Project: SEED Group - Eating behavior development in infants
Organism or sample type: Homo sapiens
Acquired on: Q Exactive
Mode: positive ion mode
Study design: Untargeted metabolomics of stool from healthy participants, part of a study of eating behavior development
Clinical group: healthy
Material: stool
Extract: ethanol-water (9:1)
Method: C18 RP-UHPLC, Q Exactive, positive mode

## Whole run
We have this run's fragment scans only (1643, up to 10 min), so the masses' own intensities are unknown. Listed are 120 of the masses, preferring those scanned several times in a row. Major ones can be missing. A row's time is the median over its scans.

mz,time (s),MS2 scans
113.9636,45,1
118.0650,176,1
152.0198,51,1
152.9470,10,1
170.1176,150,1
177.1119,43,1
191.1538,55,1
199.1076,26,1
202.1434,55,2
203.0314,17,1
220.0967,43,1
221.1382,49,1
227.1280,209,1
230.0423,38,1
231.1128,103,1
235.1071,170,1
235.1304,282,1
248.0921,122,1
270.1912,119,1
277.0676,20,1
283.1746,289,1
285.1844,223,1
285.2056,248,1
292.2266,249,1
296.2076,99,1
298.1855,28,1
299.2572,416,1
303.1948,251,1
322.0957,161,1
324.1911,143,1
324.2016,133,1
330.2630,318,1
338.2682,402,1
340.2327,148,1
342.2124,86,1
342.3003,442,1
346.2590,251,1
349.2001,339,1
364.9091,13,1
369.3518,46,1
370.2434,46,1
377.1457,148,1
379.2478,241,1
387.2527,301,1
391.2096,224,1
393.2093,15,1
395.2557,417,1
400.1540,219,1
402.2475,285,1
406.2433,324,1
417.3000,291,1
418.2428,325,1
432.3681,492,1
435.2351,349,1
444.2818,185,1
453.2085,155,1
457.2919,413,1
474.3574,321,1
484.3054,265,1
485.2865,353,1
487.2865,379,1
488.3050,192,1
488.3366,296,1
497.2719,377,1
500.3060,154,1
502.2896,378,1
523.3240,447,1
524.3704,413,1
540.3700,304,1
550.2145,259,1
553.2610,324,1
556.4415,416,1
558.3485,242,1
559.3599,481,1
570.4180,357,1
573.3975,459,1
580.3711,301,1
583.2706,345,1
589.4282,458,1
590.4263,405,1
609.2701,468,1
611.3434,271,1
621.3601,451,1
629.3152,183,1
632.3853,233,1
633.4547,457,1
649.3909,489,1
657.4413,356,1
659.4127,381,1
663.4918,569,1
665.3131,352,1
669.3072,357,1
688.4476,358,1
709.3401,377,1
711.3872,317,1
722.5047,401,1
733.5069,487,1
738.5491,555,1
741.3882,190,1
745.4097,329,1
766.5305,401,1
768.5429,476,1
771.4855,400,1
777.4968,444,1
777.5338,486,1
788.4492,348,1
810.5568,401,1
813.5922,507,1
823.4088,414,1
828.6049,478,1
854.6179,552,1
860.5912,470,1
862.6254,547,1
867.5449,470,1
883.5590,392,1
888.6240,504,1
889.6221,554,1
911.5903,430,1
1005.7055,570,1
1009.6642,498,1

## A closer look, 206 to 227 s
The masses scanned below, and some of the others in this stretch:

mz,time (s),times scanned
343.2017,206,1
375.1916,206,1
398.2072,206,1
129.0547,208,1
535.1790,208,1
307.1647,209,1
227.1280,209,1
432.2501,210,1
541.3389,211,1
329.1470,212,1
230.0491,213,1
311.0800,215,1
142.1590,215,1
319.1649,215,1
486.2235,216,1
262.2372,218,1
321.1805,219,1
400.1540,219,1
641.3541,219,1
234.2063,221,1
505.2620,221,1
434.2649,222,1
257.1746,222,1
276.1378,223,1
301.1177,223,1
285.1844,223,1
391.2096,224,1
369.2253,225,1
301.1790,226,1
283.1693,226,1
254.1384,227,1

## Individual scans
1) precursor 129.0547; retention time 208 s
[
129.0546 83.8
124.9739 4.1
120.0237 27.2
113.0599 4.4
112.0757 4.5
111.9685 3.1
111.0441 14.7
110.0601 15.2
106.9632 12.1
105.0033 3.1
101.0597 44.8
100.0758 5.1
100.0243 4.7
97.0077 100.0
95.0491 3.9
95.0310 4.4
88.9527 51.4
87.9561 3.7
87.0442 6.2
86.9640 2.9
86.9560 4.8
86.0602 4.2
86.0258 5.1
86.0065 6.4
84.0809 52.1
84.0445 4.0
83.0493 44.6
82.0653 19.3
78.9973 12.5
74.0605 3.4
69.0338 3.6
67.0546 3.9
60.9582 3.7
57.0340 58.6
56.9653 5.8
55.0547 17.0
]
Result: Neutral losses: H2O to 111.0441, CO to 101.0597, CH2O2 to 83.0493, C2H2O3 to 55.0547. By mass alone: 87.0442 C4H7O2+, 83.0493 C5H7O+, 57.0340 C3H5O+, 55.0547 C4H7+. No confident formula. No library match.

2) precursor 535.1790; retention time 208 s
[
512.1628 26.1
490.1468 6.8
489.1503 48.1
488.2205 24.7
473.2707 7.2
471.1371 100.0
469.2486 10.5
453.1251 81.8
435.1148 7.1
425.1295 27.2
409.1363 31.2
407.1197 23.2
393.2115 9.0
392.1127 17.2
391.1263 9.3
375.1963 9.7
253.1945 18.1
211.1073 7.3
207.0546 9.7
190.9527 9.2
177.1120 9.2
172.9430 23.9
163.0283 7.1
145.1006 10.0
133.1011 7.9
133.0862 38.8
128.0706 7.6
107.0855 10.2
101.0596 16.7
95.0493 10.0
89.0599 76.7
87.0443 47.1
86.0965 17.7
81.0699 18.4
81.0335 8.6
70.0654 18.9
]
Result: By mass alone: 89.0599 C4H9O2+, 87.0443 C4H7O2+, 86.0965 C5H12N+, 81.0699 C6H9+, 70.0654 C4H8N+. Commonly read as 89.0599 (polyethylene glycol unit), 86.0965 (leucine or isoleucine immonium), 70.0654 (proline immonium), though other structures fit. No confident formula. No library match.

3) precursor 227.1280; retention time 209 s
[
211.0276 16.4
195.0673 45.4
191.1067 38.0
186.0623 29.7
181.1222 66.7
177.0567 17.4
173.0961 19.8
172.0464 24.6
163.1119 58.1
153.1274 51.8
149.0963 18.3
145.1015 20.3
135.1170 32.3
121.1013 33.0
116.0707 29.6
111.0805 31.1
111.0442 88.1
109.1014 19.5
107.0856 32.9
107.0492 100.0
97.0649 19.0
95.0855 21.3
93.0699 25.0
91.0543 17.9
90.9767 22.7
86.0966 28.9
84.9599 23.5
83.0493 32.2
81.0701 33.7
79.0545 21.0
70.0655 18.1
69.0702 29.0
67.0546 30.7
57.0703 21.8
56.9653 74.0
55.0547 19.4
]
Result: Neutral losses: 2 H2O to 191.1067, CH2O2 to 181.1222, CH2O2 + H2O to 163.1119, C2H2O3 to 153.1274. By mass alone: 163.1119 C11H15O+, 121.1013 C9H13+, 111.0442 C6H7O2+, 107.0856 C8H11+, 81.0701 C6H9+. No confident formula. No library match.

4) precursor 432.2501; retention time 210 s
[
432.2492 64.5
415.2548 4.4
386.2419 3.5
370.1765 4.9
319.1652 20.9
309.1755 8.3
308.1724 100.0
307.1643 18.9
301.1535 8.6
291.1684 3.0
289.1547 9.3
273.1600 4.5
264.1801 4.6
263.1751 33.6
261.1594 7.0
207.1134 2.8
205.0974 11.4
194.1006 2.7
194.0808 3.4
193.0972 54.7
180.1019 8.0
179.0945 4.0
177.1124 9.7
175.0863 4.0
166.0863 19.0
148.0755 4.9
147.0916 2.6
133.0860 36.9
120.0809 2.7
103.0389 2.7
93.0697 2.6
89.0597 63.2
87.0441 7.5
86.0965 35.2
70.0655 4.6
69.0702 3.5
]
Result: By mass alone: 89.0597 C4H9O2+, 87.0441 C4H7O2+, 86.0965 C5H12N+. Commonly read as 89.0597 (polyethylene glycol unit), 86.0965 (leucine or isoleucine immonium), though other structures fit. Candidate ion formulas, none certain: C23H34N3O5+ 0.32. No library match.

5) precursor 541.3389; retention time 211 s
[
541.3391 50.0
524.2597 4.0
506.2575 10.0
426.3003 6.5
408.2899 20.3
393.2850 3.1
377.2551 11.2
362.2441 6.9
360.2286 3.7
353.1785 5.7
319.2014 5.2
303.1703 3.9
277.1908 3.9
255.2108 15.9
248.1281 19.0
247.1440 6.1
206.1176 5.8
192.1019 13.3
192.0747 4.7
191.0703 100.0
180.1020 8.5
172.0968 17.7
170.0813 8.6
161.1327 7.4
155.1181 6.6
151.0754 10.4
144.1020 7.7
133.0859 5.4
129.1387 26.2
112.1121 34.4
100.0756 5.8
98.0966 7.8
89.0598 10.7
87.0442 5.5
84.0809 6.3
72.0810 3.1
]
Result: Peaks explained: 191.0703 C11H11O3+, 112.1121 C7H14N+. Likely formula C30H44N4O5 ([M+H]+, ion C30H45N4O5+).

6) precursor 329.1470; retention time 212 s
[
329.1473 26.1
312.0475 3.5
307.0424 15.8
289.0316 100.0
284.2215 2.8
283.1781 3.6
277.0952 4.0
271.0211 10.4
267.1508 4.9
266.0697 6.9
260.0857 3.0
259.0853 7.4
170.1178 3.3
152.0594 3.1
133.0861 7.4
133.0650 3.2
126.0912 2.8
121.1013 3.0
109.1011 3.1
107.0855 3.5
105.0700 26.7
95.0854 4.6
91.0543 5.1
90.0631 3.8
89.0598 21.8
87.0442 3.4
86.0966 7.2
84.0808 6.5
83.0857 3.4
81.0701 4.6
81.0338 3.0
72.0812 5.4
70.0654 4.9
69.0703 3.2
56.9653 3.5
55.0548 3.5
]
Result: Ion formula C16H22N2NaO4+; adduct and structure open. Another ion of the same compound would help confirm this.

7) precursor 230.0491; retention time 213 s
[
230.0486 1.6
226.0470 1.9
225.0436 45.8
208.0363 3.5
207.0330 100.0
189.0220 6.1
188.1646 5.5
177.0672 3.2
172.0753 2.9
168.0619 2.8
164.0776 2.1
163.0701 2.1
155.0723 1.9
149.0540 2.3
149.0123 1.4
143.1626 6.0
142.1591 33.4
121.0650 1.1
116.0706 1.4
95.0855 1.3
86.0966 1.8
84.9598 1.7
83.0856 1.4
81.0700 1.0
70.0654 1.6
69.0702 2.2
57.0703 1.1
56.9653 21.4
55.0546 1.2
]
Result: Likely siloxane background ion.

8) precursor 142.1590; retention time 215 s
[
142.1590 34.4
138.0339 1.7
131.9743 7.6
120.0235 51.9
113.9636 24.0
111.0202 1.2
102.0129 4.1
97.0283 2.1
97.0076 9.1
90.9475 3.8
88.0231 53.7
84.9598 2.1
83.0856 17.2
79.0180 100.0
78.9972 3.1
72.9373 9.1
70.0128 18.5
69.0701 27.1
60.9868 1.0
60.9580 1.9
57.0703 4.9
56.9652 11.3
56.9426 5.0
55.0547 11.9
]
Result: Neutral losses: C3H9N to 83.0856. Ion formula C9H20N+; adduct and structure open. Some main peaks are unassigned, so the spectrum may be mixed.

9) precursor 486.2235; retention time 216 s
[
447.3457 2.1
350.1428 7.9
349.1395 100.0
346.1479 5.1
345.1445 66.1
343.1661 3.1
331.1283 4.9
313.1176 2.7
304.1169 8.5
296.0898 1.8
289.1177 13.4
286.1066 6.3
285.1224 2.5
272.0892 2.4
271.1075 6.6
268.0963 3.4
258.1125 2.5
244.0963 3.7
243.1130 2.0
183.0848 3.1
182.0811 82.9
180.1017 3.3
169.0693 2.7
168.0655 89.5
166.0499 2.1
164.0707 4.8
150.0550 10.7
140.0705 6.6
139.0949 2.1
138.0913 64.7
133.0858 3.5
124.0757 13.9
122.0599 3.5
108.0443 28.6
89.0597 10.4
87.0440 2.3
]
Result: By mass alone: 89.0597 C4H9O2+. Candidate ion formulas, none certain: C25H32N3O7+ 0.14. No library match.

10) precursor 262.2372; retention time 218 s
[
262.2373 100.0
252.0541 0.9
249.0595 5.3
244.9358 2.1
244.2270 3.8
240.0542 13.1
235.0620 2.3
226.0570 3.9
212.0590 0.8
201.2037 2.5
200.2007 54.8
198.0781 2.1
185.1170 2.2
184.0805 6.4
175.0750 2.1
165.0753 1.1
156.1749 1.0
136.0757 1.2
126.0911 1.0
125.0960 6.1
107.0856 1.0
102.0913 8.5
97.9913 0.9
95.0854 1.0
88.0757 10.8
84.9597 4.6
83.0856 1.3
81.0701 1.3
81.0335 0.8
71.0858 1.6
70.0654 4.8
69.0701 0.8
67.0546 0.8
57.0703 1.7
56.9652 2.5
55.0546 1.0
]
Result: Best ion formula, uncertain: C14H32NO3+. This scan alone may not settle the call.

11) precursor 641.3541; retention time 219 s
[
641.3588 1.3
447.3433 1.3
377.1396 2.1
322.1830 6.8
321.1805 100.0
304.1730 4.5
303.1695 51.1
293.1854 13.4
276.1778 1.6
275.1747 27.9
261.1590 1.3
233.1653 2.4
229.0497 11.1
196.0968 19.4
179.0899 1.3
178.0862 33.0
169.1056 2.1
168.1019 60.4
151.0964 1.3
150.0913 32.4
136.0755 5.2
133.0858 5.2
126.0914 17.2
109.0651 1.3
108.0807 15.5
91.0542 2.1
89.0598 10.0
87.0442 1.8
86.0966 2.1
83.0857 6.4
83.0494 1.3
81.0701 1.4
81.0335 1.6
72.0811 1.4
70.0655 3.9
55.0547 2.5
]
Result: Best ion formula, uncertain: C34H49N4O8+. Another ion of the same compound would help confirm this.

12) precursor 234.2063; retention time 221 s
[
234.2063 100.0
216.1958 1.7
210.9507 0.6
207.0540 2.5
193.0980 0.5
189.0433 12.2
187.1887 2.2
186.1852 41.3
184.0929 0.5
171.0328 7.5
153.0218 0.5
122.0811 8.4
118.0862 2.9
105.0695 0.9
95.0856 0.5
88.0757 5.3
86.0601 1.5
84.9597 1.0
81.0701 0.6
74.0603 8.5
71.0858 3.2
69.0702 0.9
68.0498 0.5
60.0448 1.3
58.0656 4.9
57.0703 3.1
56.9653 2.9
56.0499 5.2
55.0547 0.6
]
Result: Best ion formula, uncertain: C12H28NO3+.
Chance of each structure for C12H28NO3 [M]+: CCCCCCCC[N+](O)(CCO)CCO (in silico) 0.14; none of these 0.86

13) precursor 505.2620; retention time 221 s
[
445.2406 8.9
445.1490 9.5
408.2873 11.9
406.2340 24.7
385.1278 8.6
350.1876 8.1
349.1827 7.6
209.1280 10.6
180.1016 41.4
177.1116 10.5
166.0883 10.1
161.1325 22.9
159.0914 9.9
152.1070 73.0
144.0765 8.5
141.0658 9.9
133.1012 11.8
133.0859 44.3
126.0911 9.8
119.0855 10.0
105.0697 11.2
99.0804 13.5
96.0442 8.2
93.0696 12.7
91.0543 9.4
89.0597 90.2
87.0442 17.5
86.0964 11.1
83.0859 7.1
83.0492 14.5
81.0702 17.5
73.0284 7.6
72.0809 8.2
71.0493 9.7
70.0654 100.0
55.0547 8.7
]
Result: By mass alone: 161.1325 C12H17+, 89.0597 C4H9O2+, 87.0442 C4H7O2+, 81.0702 C6H9+, 70.0654 C4H8N+. Commonly read as 89.0597 (polyethylene glycol unit), 70.0654 (proline immonium), though other structures fit. No confident formula. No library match.

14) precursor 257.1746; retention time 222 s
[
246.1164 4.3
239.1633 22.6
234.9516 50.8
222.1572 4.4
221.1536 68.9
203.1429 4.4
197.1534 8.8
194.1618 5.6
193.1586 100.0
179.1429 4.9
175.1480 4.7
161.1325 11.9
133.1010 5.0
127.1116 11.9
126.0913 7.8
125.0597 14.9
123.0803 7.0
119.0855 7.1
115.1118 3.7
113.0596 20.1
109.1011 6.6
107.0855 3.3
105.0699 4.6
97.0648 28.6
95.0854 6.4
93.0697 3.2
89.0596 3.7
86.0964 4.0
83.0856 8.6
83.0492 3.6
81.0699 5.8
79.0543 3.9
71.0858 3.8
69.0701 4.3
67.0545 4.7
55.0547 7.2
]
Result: Fragment formulas: 221.1536 C14H21O2+, 193.1586 C13H21O+, 97.0648 C6H9O+. Likely formula C14H24O4 ([M+H]+, ion C14H25O4+).

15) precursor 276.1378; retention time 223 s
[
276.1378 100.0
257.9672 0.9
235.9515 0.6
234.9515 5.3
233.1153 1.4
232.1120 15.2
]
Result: Best ion formula, uncertain: C19H18NO+.

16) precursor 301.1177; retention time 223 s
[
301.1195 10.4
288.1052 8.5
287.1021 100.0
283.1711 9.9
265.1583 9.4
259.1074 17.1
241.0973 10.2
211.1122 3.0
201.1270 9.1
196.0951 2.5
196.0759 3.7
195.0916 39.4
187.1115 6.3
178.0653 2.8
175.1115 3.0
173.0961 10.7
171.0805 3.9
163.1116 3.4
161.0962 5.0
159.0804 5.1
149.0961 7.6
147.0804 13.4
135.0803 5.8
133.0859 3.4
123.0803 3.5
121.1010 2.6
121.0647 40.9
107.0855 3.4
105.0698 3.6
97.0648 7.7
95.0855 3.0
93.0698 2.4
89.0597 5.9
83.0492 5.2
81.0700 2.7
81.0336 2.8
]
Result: Neutral losses: C2H2O to 259.1074, C2H4O2 to 241.0973. Assigned product ions: 287.1021 C15H15N2O4+, 121.0647 C8H9O+. Likely formula C16H16N2O4 ([M+H]+, ion C16H17N2O4+).

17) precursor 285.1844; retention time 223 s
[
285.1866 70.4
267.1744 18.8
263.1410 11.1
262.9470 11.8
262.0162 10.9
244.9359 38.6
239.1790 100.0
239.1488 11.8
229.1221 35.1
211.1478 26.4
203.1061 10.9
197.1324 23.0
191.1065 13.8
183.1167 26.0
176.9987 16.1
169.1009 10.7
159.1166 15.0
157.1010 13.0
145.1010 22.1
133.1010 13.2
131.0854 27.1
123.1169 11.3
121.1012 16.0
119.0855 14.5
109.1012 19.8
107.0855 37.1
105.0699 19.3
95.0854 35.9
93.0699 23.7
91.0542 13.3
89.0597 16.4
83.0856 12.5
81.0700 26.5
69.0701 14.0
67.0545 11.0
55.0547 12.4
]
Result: Assigned ions: 239.1790 C18H23+, 107.0855 C8H11+. Ion formula C19H25O2+; adduct and structure open.

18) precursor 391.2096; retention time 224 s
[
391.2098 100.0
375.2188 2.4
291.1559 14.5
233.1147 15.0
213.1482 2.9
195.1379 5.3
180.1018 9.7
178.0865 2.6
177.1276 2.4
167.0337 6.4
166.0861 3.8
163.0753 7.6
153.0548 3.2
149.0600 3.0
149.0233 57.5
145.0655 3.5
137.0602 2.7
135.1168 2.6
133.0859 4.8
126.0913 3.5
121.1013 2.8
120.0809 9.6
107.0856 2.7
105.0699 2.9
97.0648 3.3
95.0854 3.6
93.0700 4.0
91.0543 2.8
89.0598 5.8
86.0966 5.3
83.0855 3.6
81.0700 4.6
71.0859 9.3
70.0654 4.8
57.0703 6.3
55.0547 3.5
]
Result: By mass alone: 120.0809 C8H10N+, 89.0598 C4H9O2+, 86.0966 C5H12N+, 71.0859 C5H11+, 57.0703 C4H9+. Commonly read as 120.0809 (phenylalanine immonium), though other structures fit. No confident formula. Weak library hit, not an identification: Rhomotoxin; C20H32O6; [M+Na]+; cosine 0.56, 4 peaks.

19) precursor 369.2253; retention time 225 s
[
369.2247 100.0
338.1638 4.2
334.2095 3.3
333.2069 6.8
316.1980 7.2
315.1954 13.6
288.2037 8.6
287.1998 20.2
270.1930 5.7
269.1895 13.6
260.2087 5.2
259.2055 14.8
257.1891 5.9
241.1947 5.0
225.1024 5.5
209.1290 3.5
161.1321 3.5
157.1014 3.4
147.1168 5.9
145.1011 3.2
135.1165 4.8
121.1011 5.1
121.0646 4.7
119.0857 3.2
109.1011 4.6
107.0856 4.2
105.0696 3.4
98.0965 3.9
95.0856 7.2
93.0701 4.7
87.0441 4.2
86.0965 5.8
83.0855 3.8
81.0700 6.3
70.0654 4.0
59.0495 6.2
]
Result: Neutral losses: 3 H2O to 315.1954. By mass alone: 147.1168 C11H15+, 95.0856 C7H11+, 86.0965 C5H12N+, 81.0700 C6H9+, 59.0495 C3H7O+. Commonly read as 86.0965 (leucine or isoleucine immonium), though other structures fit. No confident formula. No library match.

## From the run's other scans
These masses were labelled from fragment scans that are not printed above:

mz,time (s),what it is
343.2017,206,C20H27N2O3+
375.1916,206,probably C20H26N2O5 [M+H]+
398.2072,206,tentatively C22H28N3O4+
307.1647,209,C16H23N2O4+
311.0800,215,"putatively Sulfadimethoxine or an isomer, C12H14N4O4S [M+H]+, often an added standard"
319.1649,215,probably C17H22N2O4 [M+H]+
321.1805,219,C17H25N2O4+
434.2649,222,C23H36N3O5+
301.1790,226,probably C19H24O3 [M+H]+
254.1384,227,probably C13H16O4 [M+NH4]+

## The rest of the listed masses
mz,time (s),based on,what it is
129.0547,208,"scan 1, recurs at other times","unknown (perhaps background, or a peak's tail)"
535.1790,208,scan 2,unknown
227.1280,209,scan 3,unknown
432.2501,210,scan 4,unknown
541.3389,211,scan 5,probably C30H44N4O5 [M+H]+
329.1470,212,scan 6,probably C16H22N2NaO4+
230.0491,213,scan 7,probably a siloxane background ion
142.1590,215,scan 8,probably C9H20N+ (the spectrum may be mixed)
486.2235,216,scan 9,unknown
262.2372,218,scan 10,tentatively C14H32NO3+
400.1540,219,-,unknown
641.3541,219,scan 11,tentatively C34H49N4O8+
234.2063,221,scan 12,tentatively C12H28NO3+
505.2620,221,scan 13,unknown
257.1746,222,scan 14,probably C14H24O4 [M+H]+
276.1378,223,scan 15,tentatively C19H18NO+
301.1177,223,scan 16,probably C16H16N2O4 [M+H]+
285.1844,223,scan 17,C19H25O2+
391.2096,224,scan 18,unknown
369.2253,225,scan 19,unknown
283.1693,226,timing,probably [M+H-H2O]+ of the molecule that gives 301.1790 (C19H24O3)

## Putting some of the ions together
- At 226 s, 2 masses probably come from one molecule, C19H24O3: 301.1790 [M+H]+ and 283.1693 [M+H-H2O]+.